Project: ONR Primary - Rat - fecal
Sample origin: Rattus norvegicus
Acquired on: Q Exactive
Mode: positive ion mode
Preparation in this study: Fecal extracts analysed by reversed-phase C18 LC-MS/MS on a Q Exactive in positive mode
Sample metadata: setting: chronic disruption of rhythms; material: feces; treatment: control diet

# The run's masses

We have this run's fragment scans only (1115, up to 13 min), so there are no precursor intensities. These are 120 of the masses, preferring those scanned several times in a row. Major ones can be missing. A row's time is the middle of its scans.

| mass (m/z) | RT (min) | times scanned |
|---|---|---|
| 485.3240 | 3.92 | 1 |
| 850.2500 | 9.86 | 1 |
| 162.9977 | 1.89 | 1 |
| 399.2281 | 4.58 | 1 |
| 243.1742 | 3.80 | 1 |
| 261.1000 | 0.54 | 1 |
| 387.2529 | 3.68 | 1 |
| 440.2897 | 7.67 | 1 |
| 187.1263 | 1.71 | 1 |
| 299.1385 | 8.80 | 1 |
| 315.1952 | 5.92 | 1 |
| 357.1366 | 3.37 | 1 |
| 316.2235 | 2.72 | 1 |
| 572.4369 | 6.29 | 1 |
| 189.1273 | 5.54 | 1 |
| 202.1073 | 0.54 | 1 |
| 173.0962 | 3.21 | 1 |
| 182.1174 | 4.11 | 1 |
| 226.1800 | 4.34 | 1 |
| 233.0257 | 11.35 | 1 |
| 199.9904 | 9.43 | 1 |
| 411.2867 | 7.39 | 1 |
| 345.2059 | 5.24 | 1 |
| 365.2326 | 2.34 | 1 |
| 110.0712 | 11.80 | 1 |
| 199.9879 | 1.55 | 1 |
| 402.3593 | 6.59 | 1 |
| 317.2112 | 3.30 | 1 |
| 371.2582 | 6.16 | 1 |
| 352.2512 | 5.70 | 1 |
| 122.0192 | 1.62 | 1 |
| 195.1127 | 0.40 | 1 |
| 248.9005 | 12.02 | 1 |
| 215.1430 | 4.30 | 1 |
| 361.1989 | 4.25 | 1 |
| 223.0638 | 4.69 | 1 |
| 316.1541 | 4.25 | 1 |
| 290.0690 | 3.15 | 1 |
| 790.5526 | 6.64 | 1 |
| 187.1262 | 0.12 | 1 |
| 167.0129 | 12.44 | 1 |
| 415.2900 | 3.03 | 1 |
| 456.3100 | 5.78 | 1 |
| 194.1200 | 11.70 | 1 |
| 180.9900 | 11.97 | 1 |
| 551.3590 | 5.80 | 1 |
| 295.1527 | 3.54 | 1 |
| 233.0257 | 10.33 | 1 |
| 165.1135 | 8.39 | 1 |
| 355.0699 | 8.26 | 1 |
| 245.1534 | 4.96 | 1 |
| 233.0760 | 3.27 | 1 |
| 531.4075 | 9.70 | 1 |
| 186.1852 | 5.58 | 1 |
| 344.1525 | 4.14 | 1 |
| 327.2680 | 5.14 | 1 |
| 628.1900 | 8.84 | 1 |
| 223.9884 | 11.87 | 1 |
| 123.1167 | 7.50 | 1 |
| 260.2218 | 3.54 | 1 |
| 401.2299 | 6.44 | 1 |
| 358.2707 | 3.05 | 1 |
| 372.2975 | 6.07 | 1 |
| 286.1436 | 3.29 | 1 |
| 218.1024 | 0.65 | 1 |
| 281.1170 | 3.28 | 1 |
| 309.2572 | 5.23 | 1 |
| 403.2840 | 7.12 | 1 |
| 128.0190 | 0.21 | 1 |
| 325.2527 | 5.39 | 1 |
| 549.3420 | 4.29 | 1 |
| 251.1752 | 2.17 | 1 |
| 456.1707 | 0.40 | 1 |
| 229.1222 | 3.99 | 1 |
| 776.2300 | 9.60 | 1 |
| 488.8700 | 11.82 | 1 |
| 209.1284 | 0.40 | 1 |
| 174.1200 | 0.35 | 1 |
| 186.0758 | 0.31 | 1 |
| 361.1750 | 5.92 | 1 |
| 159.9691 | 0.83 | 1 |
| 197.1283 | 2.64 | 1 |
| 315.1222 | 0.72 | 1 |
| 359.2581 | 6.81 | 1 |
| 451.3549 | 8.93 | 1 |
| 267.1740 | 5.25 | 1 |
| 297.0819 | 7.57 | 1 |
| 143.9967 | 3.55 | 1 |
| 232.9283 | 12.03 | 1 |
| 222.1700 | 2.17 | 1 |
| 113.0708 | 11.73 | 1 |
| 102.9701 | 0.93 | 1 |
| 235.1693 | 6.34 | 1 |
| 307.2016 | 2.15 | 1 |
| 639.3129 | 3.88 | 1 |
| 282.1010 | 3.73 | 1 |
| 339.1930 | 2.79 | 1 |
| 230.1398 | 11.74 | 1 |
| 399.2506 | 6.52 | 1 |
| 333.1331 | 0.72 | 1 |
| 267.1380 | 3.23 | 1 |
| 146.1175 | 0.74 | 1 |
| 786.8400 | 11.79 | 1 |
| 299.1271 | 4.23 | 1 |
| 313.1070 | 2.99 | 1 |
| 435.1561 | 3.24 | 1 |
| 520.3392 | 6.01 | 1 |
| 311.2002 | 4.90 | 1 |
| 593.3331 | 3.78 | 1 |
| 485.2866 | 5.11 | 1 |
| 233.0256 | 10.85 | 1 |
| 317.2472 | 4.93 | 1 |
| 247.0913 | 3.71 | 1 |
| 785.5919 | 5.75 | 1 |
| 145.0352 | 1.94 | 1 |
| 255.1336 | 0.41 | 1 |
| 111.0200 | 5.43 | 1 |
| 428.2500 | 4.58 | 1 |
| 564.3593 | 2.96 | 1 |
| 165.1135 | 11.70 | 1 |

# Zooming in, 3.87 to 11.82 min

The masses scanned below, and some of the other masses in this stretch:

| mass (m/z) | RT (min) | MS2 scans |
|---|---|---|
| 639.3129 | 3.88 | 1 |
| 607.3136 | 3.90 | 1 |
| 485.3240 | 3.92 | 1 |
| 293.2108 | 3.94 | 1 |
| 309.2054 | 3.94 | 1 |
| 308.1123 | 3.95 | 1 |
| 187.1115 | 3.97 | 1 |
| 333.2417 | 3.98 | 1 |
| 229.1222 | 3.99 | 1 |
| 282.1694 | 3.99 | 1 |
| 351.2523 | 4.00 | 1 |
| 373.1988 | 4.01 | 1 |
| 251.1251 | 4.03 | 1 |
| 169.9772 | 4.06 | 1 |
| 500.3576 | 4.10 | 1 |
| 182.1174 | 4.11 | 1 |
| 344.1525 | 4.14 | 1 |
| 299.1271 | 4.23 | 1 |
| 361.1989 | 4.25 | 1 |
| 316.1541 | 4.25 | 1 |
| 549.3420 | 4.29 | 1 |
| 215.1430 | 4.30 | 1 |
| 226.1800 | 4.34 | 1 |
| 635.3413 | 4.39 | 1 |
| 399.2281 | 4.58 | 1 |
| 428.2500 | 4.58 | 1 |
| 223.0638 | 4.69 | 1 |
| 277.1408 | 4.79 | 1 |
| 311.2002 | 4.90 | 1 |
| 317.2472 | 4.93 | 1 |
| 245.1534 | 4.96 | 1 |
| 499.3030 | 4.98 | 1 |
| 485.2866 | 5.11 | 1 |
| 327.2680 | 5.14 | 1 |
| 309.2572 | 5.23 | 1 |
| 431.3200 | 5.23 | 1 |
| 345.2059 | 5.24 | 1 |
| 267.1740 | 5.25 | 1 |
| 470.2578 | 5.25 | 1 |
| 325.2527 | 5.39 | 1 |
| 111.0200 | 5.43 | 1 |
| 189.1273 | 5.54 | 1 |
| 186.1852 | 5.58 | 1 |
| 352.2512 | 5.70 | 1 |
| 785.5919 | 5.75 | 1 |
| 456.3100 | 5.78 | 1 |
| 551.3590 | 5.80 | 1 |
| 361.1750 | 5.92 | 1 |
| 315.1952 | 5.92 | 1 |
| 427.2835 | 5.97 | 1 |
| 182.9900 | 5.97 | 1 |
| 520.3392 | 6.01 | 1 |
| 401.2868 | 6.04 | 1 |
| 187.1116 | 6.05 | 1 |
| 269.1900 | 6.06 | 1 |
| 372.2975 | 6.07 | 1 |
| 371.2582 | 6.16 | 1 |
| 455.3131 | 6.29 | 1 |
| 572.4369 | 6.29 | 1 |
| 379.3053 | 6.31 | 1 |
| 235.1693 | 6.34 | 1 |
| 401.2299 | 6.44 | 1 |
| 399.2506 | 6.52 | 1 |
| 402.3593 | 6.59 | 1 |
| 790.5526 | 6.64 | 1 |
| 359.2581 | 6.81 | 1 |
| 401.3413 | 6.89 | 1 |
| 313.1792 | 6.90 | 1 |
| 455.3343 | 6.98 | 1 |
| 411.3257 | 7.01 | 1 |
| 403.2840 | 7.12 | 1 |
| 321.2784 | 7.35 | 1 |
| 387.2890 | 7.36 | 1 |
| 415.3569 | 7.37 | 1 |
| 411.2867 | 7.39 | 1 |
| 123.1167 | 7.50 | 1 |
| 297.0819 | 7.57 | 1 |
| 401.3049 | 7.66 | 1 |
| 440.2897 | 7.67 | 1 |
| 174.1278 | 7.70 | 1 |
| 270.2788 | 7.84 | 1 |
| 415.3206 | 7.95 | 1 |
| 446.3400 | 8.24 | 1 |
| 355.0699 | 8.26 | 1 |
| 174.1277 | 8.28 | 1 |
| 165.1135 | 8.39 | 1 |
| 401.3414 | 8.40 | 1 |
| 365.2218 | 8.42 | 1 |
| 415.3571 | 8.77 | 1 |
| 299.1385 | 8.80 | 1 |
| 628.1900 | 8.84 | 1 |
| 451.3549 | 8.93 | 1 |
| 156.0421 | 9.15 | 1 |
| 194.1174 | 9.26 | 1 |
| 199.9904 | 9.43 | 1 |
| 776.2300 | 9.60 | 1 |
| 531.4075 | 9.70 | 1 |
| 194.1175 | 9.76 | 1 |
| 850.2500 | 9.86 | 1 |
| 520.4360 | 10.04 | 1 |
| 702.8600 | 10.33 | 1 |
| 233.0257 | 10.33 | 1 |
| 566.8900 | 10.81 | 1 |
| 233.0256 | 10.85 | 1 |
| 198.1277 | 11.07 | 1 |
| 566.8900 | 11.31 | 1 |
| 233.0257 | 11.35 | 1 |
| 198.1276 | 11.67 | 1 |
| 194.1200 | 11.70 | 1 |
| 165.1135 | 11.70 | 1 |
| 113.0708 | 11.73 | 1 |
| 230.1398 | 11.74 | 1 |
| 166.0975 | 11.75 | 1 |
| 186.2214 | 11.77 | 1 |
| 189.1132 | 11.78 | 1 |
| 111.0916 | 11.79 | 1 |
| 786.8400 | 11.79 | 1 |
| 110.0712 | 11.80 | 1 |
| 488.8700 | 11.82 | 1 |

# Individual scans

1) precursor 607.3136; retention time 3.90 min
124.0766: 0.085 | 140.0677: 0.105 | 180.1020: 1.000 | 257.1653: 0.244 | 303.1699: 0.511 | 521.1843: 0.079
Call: Ion C33H43N4O7+, likely [M+H]+ of C33H42N4O7; structure open. Confidence 0.71.
Annotated peaks:
  m/z 124.0766 C7H10NO+
  m/z 180.1020 C10H14NO2+
  m/z 257.1653 C16H21N2O+
  m/z 303.1699 C17H23N2O3+

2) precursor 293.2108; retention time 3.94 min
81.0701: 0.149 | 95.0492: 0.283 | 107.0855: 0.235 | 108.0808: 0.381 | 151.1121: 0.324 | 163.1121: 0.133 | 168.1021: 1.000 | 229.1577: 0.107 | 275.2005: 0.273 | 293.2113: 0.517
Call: Ion formula C18H29O3+; adduct and structure open.

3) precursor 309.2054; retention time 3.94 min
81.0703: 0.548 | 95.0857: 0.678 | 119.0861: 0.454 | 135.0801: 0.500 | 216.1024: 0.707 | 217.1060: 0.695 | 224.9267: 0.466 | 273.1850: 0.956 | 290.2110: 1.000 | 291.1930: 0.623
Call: Best ion formula, uncertain: C18H29O4+.

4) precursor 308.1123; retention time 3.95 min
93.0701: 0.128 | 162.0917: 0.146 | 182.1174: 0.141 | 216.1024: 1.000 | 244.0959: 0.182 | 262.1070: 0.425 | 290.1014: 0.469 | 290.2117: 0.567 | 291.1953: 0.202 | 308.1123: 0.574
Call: Ion C15H18NO6+, likely [M+H]+ of C15H17NO6; structure open. Confidence 0.81.
Annotated peaks:
  m/z 93.0701 C7H9+
  m/z 162.0917 C10H12NO+ (C5H6O5 lost)
  m/z 216.1024 C13H14NO2+ (C2H4O4 lost)
  m/z 262.1070 C14H16NO4+ (CH2O2 lost)
  m/z 308.1123 precursor

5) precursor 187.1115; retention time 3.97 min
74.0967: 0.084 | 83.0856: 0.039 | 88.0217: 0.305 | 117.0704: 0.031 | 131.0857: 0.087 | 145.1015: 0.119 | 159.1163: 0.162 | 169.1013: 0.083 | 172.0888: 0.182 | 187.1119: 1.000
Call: Best ion formula, uncertain: C13H15O+. Confidence 0.78.
Annotated peaks:
  m/z 83.0856 C6H11+ (C7H4O lost)
  m/z 117.0704 C9H9+ (C4H6O lost)
  m/z 131.0857 C10H11+ (C3H4O lost)
  m/z 145.1015 C11H13+ (C2H2O lost)
  m/z 159.1163 C12H15+ (CO lost)
  m/z 169.1013 C13H13+ (H2O lost)
  m/z 172.0888 C12H12O+•
  m/z 187.1119 precursor

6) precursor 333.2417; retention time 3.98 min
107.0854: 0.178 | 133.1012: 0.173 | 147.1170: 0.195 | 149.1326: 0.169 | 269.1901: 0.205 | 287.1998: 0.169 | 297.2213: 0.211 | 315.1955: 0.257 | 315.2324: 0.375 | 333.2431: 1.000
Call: Ion C21H33O3+, likely [M+H]+ of C21H32O3; structure open. Confidence 0.86. Class: Steroids and steroid derivatives.
Annotated peaks:
  m/z 107.0854 C8H11+
  m/z 133.1012 C10H13+
  m/z 147.1170 C11H15+ (C10H18O3 lost)
  m/z 149.1326 C11H17+ (C10H16O3 lost)
  m/z 269.1901 C19H25O+
  m/z 287.1998 C19H27O2+ (C2H6O lost)
  m/z 297.2213 C21H29O+ (2 H2O lost)
  m/z 315.2324 C21H31O2+ (H2O lost)
  m/z 333.2431 precursor

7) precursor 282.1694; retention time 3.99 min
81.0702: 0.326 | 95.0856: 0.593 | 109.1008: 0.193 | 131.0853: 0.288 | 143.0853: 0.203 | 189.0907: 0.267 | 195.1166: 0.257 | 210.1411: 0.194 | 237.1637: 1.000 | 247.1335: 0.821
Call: Ion C15H24NO4+, likely [M+NH4]+ of C15H20O4; structure open. Confidence 0.90.
Annotated peaks:
  m/z 81.0702 C6H9+
  m/z 95.0856 C7H11+ (C8H13NO4 lost)
  m/z 109.1008 C8H13+ (C7H11NO4 lost)
  m/z 131.0853 C10H11+ (C5H13NO4 lost)
  m/z 143.0853 C11H11+
  m/z 189.0907 C12H13O2+
  m/z 247.1335 C15H19O3+ (H2O + NH3 lost)

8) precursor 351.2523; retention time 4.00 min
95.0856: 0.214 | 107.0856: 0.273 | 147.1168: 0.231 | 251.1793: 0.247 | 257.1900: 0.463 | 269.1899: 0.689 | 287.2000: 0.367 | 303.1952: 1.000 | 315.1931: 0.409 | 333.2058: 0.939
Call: Best ion formula, uncertain: C21H35O4+. Confidence 0.57.
Annotated peaks:
  m/z 95.0856 C7H11+
  m/z 107.0856 C8H11+
  m/z 147.1168 C11H15+
  m/z 251.1793 C19H23+
  m/z 257.1900 C18H25O+
  m/z 269.1899 C19H25O+
  m/z 287.2000 C19H27O2+
  m/z 303.1952 C19H27O3+
Possible structures for C21H34O4 [M+H]+ (probability):
  3alpha,20alpha,21-Trihydroxy-5beta-pregnane-11-one, CC12CC(=O)C3C(CCC4CC(O)CCC43C)C1CCC2C(O)CO: 0.12
  Pregnanetriolone, CC(O)C1(O)CCC2C3CCC4CC(O)CCC4(C)C3C(=O)CC21C: 0.06
  other: 0.82

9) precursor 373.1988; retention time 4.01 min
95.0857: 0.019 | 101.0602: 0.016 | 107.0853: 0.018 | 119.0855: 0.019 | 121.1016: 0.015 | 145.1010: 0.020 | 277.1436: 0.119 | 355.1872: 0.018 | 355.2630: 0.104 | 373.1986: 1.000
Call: Ion C20H30NaO5+, likely [M+Na]+ of C20H30O5; structure open. Confidence 0.74.
Annotated peaks:
  m/z 95.0857 C7H11+
  m/z 101.0602 C5H9O2+
  m/z 107.0853 C8H11+
  m/z 119.0855 C9H11+
  m/z 121.1016 C9H13+
  m/z 145.1010 C11H13+
  m/z 277.1436 C16H21O4+ (C4H9NaO lost)
  m/z 355.1872 C20H28NaO4+ (H2O lost)
  m/z 373.1986 precursor

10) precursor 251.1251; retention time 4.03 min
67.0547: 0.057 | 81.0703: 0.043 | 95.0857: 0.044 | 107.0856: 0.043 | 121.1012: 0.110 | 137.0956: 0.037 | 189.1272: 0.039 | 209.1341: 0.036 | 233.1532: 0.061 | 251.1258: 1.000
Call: Ion C12H20NaO4+, likely [M+Na]+ of C12H20O4; structure open. A better scan would help confirm this. Confidence 0.74.
Annotated peaks:
  m/z 67.0547 C5H7+ (C7H13NaO4 lost)
  m/z 81.0703 C6H9+ (C6H11NaO4 lost)
  m/z 95.0857 C7H11+ (C5H9NaO4 lost)
  m/z 107.0856 C8H11+ (C4H9NaO4 lost)
  m/z 121.1012 C9H13+ (C3H7NaO4 lost)
  m/z 137.0956 C9H13O+ (C3H7NaO3 lost)
  m/z 251.1258 precursor

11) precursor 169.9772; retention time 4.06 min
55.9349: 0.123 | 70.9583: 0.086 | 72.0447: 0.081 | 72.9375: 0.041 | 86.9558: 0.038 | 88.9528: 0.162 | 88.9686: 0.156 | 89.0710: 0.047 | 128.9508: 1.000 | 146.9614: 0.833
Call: Likely inorganic or metal-containing ion. Confidence 0.80.

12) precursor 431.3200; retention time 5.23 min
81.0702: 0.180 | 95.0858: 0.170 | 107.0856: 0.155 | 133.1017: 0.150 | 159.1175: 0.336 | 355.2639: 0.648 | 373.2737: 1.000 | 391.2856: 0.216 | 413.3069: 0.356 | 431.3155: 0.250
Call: Low-mass fragments fit 159.1175 C12H15+, 133.1017 C10H13+, 107.0856 C8H11+, 95.0858 C7H11+, 81.0702 C6H9+.

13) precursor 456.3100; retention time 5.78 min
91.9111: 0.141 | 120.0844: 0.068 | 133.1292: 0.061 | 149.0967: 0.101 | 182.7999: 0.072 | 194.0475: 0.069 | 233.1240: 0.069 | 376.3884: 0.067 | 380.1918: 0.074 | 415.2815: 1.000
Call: Low-mass fragments fit 149.0967 C10H13O+.

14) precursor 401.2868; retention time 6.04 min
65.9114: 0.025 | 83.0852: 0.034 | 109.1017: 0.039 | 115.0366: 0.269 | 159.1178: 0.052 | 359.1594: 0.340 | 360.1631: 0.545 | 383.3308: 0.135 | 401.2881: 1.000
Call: Best ion formula, uncertain: C20H42NaO6+. A better scan would help confirm this.

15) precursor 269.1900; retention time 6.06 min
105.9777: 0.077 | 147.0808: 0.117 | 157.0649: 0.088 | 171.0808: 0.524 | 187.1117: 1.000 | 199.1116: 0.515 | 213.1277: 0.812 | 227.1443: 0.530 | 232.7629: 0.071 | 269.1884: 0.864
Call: Mass differences fit C3H6 to 227.1443, C4H8 to 213.1277.

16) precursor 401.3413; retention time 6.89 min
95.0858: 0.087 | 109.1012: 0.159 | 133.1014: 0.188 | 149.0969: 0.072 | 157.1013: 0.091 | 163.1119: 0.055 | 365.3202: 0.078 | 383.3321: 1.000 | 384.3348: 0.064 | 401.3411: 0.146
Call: Ion formula C27H45O2+; adduct and structure open. Confidence 1.00. Class: Steroids and steroid derivatives.
Annotated peaks:
  m/z 95.0858 C7H11+
  m/z 109.1012 C8H13+
  m/z 133.1014 C10H13+
  m/z 149.0969 C10H13O+
  m/z 157.1013 C12H13+
  m/z 163.1119 C11H15O+
  m/z 365.3202 C27H41+ (2 H2O lost)
  m/z 383.3321 C27H43O+ (H2O lost)
  m/z 401.3411 precursor

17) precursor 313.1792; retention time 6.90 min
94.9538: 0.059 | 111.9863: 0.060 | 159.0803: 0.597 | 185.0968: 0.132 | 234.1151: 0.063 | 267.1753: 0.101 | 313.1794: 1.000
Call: Ion formula C20H25O3+; adduct and structure open. Confidence 0.99.
Annotated peaks:
  m/z 159.0803 C11H11O+ (C9H14O2 lost)
  m/z 185.0968 C13H13O+ (C7H12O2 lost)
  m/z 267.1753 C19H23O+ (CH2O2 lost)
  m/z 313.1794 precursor

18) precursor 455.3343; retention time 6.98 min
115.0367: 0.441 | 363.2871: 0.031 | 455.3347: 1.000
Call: Ion C24H48NaO6+, likely [M+Na]+ of C24H48O6; structure open. Confidence 1.00. Class: Fatty Acyls.
Annotated peaks:
  m/z 115.0367 C3H8NaO3+
  m/z 363.2871 C21H40NaO3+ (C3H8O3 lost)
  m/z 455.3347 precursor

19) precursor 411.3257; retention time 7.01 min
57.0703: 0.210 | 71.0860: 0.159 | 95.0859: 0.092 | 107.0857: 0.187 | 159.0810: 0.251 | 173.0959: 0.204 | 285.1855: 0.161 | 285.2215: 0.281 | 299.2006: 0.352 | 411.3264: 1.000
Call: Ion formula C28H43O2+; adduct and structure open. Confidence 0.98.
Annotated peaks:
  m/z 57.0703 C4H9+
  m/z 71.0860 C5H11+
  m/z 95.0859 C7H11+
  m/z 107.0857 C8H11+
  m/z 159.0810 C11H11O+
  m/z 173.0959 C12H13O+
  m/z 285.1855 C19H25O2+ (C9H18 lost)
  m/z 285.2215 C20H29O+ (C8H14O lost)
  m/z 299.2006 C20H27O2+ (C8H16 lost)
  m/z 411.3264 precursor

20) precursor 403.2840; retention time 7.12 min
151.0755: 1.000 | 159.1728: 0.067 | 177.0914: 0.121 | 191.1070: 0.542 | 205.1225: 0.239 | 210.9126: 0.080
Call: Ion formula C25H39O4+; adduct and structure open. Confidence 1.00.
Annotated peaks:
  m/z 151.0755 C9H11O2+
  m/z 177.0914 C11H13O2+
  m/z 191.1070 C12H15O2+
  m/z 205.1225 C13H17O2+ (C12H22O2 lost)

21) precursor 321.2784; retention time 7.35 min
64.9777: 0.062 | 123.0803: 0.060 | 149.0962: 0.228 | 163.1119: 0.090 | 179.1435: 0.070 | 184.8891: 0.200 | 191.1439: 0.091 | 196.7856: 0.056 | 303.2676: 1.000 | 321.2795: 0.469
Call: Ion C21H37O2+, likely [M+H]+ of C21H36O2; structure open. Confidence 0.84.
Annotated peaks:
  m/z 123.0803 C8H11O+ (C13H26O lost)
  m/z 149.0962 C10H13O+ (C11H24O lost)
  m/z 163.1119 C11H15O+ (C10H22O lost)
  m/z 179.1435 C12H19O+ (C9H18O lost)
  m/z 191.1439 C13H19O+ (C8H18O lost)
  m/z 303.2676 C21H35O+ (H2O lost)
  m/z 321.2795 precursor

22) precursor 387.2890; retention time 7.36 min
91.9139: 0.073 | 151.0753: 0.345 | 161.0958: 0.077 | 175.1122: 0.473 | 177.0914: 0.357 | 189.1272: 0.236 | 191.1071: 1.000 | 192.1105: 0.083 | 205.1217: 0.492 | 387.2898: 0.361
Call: Best ion formula, uncertain: C25H39O3+. Confidence 0.89.
Annotated peaks:
  m/z 151.0753 C9H11O2+
  m/z 161.0958 C11H13O+
  m/z 175.1122 C12H15O+
  m/z 177.0914 C11H13O2+
  m/z 189.1272 C13H17O+ (C12H22O2 lost)
  m/z 191.1071 C12H15O2+ (C13H24O lost)
  m/z 205.1217 C13H17O2+ (C12H22O lost)
  m/z 387.2898 precursor

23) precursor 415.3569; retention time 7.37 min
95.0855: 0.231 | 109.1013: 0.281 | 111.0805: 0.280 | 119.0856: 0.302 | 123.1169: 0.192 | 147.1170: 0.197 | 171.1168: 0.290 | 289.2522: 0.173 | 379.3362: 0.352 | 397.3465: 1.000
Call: Ion C28H47O2+, likely [M+H]+ of C28H46O2; structure open. Confidence 0.88. Class: Steroids and steroid derivatives.
Annotated peaks:
  m/z 95.0855 C7H11+
  m/z 109.1013 C8H13+
  m/z 111.0805 C7H11O+
  m/z 119.0856 C9H11+
  m/z 123.1169 C9H15+
  m/z 147.1170 C11H15+
  m/z 171.1168 C13H15+
  m/z 289.2522 C20H33O+ (C8H14O lost)
  m/z 379.3362 C28H43+ (2 H2O lost)
  m/z 397.3465 C28H45O+ (H2O lost)

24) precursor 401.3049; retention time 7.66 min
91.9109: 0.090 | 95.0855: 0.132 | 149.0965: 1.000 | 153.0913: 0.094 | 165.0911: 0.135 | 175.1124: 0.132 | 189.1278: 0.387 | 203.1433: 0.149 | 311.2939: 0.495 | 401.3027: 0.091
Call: Best ion formula, uncertain: C26H41O3+. Confidence 0.89.
Annotated peaks:
  m/z 95.0855 C7H11+
  m/z 149.0965 C10H13O+
  m/z 153.0913 C9H13O2+
  m/z 165.0911 C10H13O2+
  m/z 175.1124 C12H15O+
  m/z 189.1278 C13H17O+
  m/z 203.1433 C14H19O+ (C12H22O2 lost)
  m/z 401.3027 precursor

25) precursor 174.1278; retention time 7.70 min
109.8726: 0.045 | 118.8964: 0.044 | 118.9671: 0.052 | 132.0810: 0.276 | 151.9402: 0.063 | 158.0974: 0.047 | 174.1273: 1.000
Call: Ion formula C12H16N+; adduct and structure open. Confidence 0.91.
Annotated peaks:
  m/z 132.0810 C9H10N+ (C3H6 lost)
  m/z 158.0974 C11H12N+ (CH4 lost)
  m/z 174.1273 precursor

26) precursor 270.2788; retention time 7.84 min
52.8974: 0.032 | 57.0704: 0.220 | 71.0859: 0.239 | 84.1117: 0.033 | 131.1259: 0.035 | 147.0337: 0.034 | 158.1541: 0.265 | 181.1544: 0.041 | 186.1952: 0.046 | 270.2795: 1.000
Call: Ion C17H36NO+, likely [M+H]+ of C17H35NO; structure open. Confidence 0.95.
Annotated peaks:
  m/z 57.0704 C4H9+
  m/z 71.0859 C5H11+ (C12H25NO lost)
  m/z 158.1541 C9H20NO+ (C8H16 lost)
  m/z 270.2795 precursor
Possible structures for C17H35NO [M+H]+ (probability):
  N,N-bis(2-ethylhexyl)formamide, CCCCC(CC)CN(C=O)CC(CC)CCCC: 0.28
  N,N-dioctylformamide, CCCCCCCCN(C=O)CCCCCCCC: 0.06
  N-octylnonanamide, CCCCCCCCNC(=O)CCCCCCCC: 0.04
  other: 0.62

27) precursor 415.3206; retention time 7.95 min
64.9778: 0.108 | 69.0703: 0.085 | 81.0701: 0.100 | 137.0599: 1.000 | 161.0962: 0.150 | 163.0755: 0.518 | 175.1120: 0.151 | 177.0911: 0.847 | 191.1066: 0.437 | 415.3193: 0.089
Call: Ion formula C27H43O3+; adduct and structure open. Confidence 0.99. Class: Prenol lipids.
Annotated peaks:
  m/z 69.0703 C5H9+
  m/z 81.0701 C6H9+
  m/z 137.0599 C8H9O2+
  m/z 161.0962 C11H13O+
  m/z 163.0755 C10H11O2+
  m/z 175.1120 C12H15O+
  m/z 177.0911 C11H13O2+
  m/z 191.1066 C12H15O2+
  m/z 415.3193 precursor

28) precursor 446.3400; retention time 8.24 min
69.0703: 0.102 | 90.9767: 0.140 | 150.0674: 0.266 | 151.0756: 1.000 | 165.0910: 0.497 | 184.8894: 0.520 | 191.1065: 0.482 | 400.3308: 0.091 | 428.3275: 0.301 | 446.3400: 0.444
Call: Low-mass fragments fit 69.0703 C5H9+.

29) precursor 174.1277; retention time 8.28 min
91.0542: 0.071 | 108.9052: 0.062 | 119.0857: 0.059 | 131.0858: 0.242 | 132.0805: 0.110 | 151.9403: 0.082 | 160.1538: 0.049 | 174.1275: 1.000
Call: Ion C12H16N+, likely [M+H]+ of C12H15N; structure open. Confidence 0.99.
Annotated peaks:
  m/z 91.0542 C7H7+ (C5H9N lost)
  m/z 119.0857 C9H11+ (C3H5N lost)
  m/z 131.0858 C10H11+ (C2H5N lost)
  m/z 132.0805 C9H10N+ (C3H6 lost)
  m/z 174.1275 precursor
Possible structures for C12H15N [M+H]+ (probability):
  MPTP, CN1CC=C(c2ccccc2)CC1: 0.46
  1-[(1R)-1-methyl-2,3-dihydroinden-1-yl]ethanimine, CC(=N)C1(C)CCc2ccccc21: 0.05
  N-[(E)-2-(3-methylphenyl)prop-1-enyl]ethanimine, CC=NC=C(C)c1cccc(C)c1: 0.04
  other: 0.45

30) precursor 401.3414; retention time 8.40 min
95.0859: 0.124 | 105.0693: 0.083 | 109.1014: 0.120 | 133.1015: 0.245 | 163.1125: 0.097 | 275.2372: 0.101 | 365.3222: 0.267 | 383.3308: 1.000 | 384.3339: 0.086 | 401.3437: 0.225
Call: Ion formula C27H45O2+; adduct and structure open. Confidence 1.00. Class: Steroids and steroid derivatives.
Annotated peaks:
  m/z 95.0859 C7H11+
  m/z 105.0693 C8H9+
  m/z 109.1014 C8H13+
  m/z 133.1015 C10H13+
  m/z 163.1125 C11H15O+
  m/z 275.2372 C19H31O+ (C8H14O lost)
  m/z 383.3308 C27H43O+ (H2O lost)
  m/z 401.3437 precursor

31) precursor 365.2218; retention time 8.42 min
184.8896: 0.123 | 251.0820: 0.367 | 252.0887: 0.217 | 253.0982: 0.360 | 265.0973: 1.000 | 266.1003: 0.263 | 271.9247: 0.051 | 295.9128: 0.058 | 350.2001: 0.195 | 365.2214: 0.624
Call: Ion C23H29N2O2+, likely [M+H]+ of C23H28N2O2; structure open. Confidence 0.99.
Annotated peaks:
  m/z 251.0820 C15H11N2O2+ (C8H18 lost)
  m/z 252.0887 C15H12N2O2+•
  m/z 253.0982 C15H13N2O2+ (C8H16 lost)
  m/z 265.0973 C16H13N2O2+ (C7H16 lost)
  m/z 350.2001 C22H26N2O2+•
  m/z 365.2214 precursor
Possible structures for C23H28N2O2 [M+H]+ (probability):
  1-(methylamino)-4-(octylamino)anthracene-9,10-dione, CCCCCCCCNc1ccc(NC)c2c1C(=O)c1ccccc1C2=O: 0.47
  1-(2-ethylhexylamino)-4-(methylamino)anthracene-9,10-dione, CCCCC(CC)CNc1ccc(NC)c2c1C(=O)c1ccccc1C2=O: 0.18
  other: 0.35

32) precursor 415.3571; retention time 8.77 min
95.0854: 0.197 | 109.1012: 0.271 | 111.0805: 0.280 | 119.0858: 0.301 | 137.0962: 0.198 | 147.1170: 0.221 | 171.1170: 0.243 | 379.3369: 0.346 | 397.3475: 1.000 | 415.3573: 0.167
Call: Ion C28H47O2+, likely [M+H]+ of C28H46O2; structure open. Confidence 0.87.
Annotated peaks:
  m/z 95.0854 C7H11+
  m/z 109.1012 C8H13+
  m/z 111.0805 C7H11O+
  m/z 119.0858 C9H11+
  m/z 137.0962 C9H13O+
  m/z 147.1170 C11H15+
  m/z 171.1170 C13H15+
  m/z 379.3369 C28H43+ (2 H2O lost)
  m/z 397.3475 C28H45O+ (H2O lost)
  m/z 415.3573 precursor

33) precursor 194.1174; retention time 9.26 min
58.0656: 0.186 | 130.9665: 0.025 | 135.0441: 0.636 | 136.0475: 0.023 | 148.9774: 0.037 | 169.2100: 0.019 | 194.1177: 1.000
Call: Ion C11H16NO2+, likely [M+H]+ of C11H15NO2; structure open. Confidence 0.94.
Annotated peaks:
  m/z 58.0656 C3H8N+ (C8H8O2 lost)
  m/z 135.0441 C8H7O2+ (C3H9N lost)
  m/z 194.1177 precursor
Possible structures for C11H15NO2 [M+H]+ (probability):
  1,3-Benzodioxolylbutanamine, CCC(N)Cc1ccc2c(c1)OCO2: 0.10
  3-[[ethyl(methyl)amino]methyl]benzoic acid, CCN(C)Cc1cccc(C(=O)O)c1: 0.05
  CNC(C)Cc1cccc(C(=O)O)c1 (in silico): 0.03
  other: 0.82

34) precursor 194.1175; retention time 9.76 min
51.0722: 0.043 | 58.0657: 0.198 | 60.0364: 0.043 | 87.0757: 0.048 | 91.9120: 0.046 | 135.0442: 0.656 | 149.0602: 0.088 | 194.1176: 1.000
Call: Ion C11H16NO2+, likely [M+H]+ of C11H15NO2; structure open. Confidence 0.94.
Annotated peaks:
  m/z 58.0657 C3H8N+ (C8H8O2 lost)
  m/z 135.0442 C8H7O2+ (C3H9N lost)
  m/z 149.0602 C9H9O2+ (C2H7N lost)
  m/z 194.1176 precursor
Possible structures for C11H15NO2 [M+H]+ (probability):
  1,3-Benzodioxolylbutanamine, CCC(N)Cc1ccc2c(c1)OCO2: 0.08
  CNC(C)Cc1cccc(C(=O)O)c1 (in silico): 0.03
  other: 0.89

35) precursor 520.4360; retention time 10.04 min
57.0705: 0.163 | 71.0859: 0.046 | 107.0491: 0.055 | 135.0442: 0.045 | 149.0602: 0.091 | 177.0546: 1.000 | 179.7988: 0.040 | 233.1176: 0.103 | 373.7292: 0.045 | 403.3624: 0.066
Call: Ion C32H58NO4+, likely [M+NH4]+ of C32H54O4; structure open. Confidence 0.97.
Annotated peaks:
  m/z 57.0705 C4H9+
  m/z 71.0859 C5H11+
  m/z 107.0491 C7H7O+
  m/z 135.0442 C8H7O2+
  m/z 149.0602 C9H9O2+
  m/z 177.0546 C10H9O3+
  m/z 233.1176 C14H17O3+

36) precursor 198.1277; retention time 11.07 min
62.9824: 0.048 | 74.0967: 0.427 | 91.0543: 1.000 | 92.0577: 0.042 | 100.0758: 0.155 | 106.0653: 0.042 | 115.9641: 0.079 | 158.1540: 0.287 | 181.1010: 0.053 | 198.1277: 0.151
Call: Ion formula C14H16N+; adduct and structure open. Confidence 1.00.
Annotated peaks:
  m/z 91.0543 C7H7+ (C7H9N lost)
  m/z 106.0653 C7H8N+ (C7H8 lost)
  m/z 181.1010 C14H13+ (NH3 lost)
  m/z 198.1277 precursor

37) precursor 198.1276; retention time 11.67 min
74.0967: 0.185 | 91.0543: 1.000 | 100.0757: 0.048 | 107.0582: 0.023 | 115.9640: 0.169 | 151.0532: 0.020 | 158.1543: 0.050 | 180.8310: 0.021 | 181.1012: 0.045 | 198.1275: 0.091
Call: Ion formula C14H16N+; adduct and structure open. Confidence 1.00.
Annotated peaks:
  m/z 91.0543 C7H7+ (C7H9N lost)
  m/z 181.1012 C14H13+ (NH3 lost)
  m/z 198.1275 precursor

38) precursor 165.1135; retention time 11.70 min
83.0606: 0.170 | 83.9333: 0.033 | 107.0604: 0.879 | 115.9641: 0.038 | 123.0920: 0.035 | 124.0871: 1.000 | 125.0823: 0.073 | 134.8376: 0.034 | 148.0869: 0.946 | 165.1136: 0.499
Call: Ion formula C8H13N4+; adduct and structure open. Confidence 1.00.
Annotated peaks:
  m/z 83.0606 C4H7N2+ (C4H6N2 lost)
  m/z 107.0604 C6H7N2+ (C2H6N2 lost)
  m/z 124.0871 C6H10N3+ (C2H3N lost)
  m/z 125.0823 C5H9N4+ (C3H4 lost)
  m/z 148.0869 C8H10N3+ (NH3 lost)
  m/z 165.1136 precursor

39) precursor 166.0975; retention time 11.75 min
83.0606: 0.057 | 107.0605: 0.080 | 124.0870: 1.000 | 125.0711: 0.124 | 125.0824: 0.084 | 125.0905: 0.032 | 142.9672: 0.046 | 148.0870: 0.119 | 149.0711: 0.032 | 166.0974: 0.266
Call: Ion C8H12N3O+, likely [M+H]+ of C8H11N3O; structure open. Confidence 0.88.
Annotated peaks:
  m/z 83.0606 C4H7N2+ (C4H5NO lost)
  m/z 107.0605 C6H7N2+ (C2H5NO lost)
  m/z 124.0870 C6H10N3+ (C2H2O lost)
  m/z 125.0711 C6H9N2O+ (C2H3N lost)
  m/z 148.0870 C8H10N3+ (H2O lost)
  m/z 166.0974 precursor
Possible structures for C8H11N3O [M+H]+ (probability):
  N-(2,5-dimethylpyrimidin-4-yl)acetamide, CC(=O)Nc1nc(C)ncc1C (in silico): 0.09
  CC(=O)Nc1cnc(C)nc1C (in silico): 0.04
  CC(=O)Nc1nc(C)cnc1C (in silico): 0.04
  other: 0.83

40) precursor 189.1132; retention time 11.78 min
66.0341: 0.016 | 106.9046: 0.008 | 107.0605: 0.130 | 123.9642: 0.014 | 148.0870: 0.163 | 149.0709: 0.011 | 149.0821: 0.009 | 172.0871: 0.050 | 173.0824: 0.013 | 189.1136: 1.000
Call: Ion formula C10H13N4+; adduct and structure open. Confidence 0.99.
Annotated peaks:
  m/z 66.0341 C4H4N+ (C6H9N3 lost)
  m/z 107.0605 C6H7N2+ (C4H6N2 lost)
  m/z 148.0870 C8H10N3+ (C2H3N lost)
  m/z 149.0821 C7H9N4+ (C3H4 lost)
  m/z 172.0871 C10H10N3+ (NH3 lost)
  m/z 173.0824 C9H9N4+ (CH4 lost)
  m/z 189.1136 precursor

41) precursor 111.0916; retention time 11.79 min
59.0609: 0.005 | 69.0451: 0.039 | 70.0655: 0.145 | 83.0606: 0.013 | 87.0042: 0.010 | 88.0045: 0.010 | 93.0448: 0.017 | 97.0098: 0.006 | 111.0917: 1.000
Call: Ion formula C6H11N2+; adduct and structure open. Confidence 1.00.
Annotated peaks:
  m/z 69.0451 C3H5N2+ (C3H6 lost)
  m/z 70.0655 C4H8N+ (C2H3N lost)
  m/z 83.0606 C4H7N2+ (C2H4 lost)
  m/z 111.0917 precursor

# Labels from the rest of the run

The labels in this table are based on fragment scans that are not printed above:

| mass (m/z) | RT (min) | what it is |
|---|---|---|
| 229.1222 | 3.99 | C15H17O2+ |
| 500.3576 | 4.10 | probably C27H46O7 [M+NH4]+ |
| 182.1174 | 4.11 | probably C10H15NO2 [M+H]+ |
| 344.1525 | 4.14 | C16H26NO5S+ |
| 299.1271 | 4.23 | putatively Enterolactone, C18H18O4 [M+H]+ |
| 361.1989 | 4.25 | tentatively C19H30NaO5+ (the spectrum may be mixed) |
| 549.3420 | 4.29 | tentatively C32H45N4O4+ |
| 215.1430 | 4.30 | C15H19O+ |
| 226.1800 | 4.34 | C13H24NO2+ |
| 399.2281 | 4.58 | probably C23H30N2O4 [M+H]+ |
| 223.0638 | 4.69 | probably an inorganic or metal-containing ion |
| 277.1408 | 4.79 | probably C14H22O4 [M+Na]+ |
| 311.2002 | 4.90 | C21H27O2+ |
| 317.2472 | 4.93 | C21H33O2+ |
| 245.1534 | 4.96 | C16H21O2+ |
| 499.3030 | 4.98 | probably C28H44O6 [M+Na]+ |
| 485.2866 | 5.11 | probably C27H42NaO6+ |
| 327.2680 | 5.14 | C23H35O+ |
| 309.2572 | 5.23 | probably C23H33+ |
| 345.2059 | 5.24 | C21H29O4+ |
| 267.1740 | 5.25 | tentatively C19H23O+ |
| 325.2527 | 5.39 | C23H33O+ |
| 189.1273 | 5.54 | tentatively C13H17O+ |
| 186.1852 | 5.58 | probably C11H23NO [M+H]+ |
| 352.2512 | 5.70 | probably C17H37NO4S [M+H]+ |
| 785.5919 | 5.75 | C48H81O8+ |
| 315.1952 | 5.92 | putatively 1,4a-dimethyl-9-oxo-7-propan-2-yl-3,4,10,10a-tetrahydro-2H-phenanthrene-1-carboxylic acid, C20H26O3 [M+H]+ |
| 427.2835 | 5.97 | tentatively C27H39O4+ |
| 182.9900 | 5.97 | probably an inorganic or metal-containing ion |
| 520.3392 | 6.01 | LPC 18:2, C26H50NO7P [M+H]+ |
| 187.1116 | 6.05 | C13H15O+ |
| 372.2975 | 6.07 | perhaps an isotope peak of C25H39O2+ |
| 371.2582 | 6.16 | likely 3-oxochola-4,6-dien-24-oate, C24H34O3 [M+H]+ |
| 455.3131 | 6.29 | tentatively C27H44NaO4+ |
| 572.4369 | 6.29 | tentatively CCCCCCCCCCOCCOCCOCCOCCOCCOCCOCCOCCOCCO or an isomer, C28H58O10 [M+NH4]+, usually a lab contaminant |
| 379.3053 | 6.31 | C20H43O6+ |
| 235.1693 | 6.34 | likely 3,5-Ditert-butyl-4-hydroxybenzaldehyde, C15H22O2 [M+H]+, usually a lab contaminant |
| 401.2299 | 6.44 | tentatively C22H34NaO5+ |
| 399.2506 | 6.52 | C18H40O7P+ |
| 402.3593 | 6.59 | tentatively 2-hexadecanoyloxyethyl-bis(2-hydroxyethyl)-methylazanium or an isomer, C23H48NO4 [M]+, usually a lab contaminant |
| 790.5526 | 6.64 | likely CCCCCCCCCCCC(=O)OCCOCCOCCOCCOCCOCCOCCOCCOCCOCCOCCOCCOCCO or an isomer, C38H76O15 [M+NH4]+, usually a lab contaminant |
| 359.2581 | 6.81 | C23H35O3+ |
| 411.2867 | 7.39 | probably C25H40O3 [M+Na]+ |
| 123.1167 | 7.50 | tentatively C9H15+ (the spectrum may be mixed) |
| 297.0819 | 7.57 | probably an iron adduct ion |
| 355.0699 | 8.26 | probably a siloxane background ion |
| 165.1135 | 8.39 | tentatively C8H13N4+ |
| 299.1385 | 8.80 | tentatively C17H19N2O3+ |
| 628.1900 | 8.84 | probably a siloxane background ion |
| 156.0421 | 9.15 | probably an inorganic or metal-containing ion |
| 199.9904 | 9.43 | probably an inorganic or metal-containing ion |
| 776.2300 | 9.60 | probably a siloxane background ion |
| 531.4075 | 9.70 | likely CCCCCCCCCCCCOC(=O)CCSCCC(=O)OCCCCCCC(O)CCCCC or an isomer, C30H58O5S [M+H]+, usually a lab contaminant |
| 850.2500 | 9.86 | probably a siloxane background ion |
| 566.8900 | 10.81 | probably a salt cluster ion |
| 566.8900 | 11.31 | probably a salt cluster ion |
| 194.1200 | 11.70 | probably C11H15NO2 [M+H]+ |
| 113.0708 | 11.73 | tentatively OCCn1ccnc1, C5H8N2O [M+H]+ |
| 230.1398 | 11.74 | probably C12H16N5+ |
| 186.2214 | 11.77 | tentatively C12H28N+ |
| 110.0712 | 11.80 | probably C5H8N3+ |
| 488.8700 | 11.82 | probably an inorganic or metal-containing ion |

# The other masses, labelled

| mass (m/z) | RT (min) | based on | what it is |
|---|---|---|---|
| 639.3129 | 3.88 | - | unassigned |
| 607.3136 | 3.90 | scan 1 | probably C33H42N4O7 [M+H]+ |
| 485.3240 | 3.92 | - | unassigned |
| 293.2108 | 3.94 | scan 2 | probably C18H29O3+ |
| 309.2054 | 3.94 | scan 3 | tentatively C18H29O4+ |
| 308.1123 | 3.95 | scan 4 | probably C15H17NO6 [M+H]+ |
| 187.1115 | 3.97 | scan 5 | tentatively C13H15O+ |
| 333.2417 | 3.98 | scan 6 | probably C21H32O3 [M+H]+ |
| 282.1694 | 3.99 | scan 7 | probably C15H20O4 [M+NH4]+ |
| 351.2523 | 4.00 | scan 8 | tentatively C21H35O4+ |
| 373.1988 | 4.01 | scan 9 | probably C20H30O5 [M+Na]+ |
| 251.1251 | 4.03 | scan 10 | probably C12H20O4 [M+Na]+ |
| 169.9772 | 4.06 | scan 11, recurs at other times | probably an inorganic or metal-containing ion (perhaps background, or a peak's tail) |
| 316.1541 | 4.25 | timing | probably [M+NH4]+ of the molecule that gives 299.1271 (putatively Enterolactone) |
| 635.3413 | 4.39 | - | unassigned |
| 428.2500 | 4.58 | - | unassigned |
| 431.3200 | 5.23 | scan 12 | unassigned |
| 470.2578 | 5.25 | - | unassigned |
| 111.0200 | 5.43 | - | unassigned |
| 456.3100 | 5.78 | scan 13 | unassigned |
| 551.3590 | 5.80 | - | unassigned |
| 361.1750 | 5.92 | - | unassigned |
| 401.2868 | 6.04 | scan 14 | tentatively C20H42NaO6+ |
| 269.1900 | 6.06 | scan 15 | unassigned |
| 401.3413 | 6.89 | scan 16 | C27H45O2+ |
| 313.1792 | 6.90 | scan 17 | C20H25O3+ |
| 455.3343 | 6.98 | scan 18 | probably C24H48O6 [M+Na]+ |
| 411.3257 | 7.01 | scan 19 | C28H43O2+ |
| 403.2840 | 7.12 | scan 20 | C25H39O4+ |
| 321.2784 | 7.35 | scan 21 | probably C21H36O2 [M+H]+ |
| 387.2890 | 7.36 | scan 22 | tentatively C25H39O3+ |
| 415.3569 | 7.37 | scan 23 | probably C28H46O2 [M+H]+ |
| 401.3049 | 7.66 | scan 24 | tentatively C26H41O3+ |
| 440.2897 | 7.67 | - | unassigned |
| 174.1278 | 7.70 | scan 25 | C12H16N+ |
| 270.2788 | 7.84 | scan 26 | probably C17H35NO [M+H]+ |
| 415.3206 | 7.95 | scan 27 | C27H43O3+ |
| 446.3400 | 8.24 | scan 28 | unassigned |
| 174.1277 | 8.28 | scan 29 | probably C12H15N [M+H]+ |
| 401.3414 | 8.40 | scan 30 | C27H45O2+ |
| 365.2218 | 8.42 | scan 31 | probably C23H28N2O2 [M+H]+ |
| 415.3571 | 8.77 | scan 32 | probably C28H46O2 [M+H]+ |
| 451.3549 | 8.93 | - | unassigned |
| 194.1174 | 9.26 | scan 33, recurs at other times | probably C11H15NO2 [M+H]+ (perhaps background, or a peak's tail) |
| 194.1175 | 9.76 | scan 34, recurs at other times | probably C11H15NO2 [M+H]+ (perhaps background, or a peak's tail) |
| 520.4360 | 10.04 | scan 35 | probably C32H54O4 [M+NH4]+ |
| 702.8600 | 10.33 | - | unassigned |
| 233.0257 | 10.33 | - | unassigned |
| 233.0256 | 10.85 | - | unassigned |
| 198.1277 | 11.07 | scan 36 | C14H16N+ |
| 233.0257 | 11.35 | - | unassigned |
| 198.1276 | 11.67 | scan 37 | C14H16N+ |
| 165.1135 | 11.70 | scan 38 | C8H13N4+ |
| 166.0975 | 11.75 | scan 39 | probably C8H11N3O [M+H]+ |
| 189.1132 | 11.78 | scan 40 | C10H13N4+ |
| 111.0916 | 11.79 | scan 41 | C6H11N2+ |
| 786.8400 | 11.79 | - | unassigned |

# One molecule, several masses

- At 4.23 min, 2 masses probably come from one molecule, putatively Enterolactone (C18H18O4): 299.1271 [M+H]+ and 316.1541 [M+NH4]+.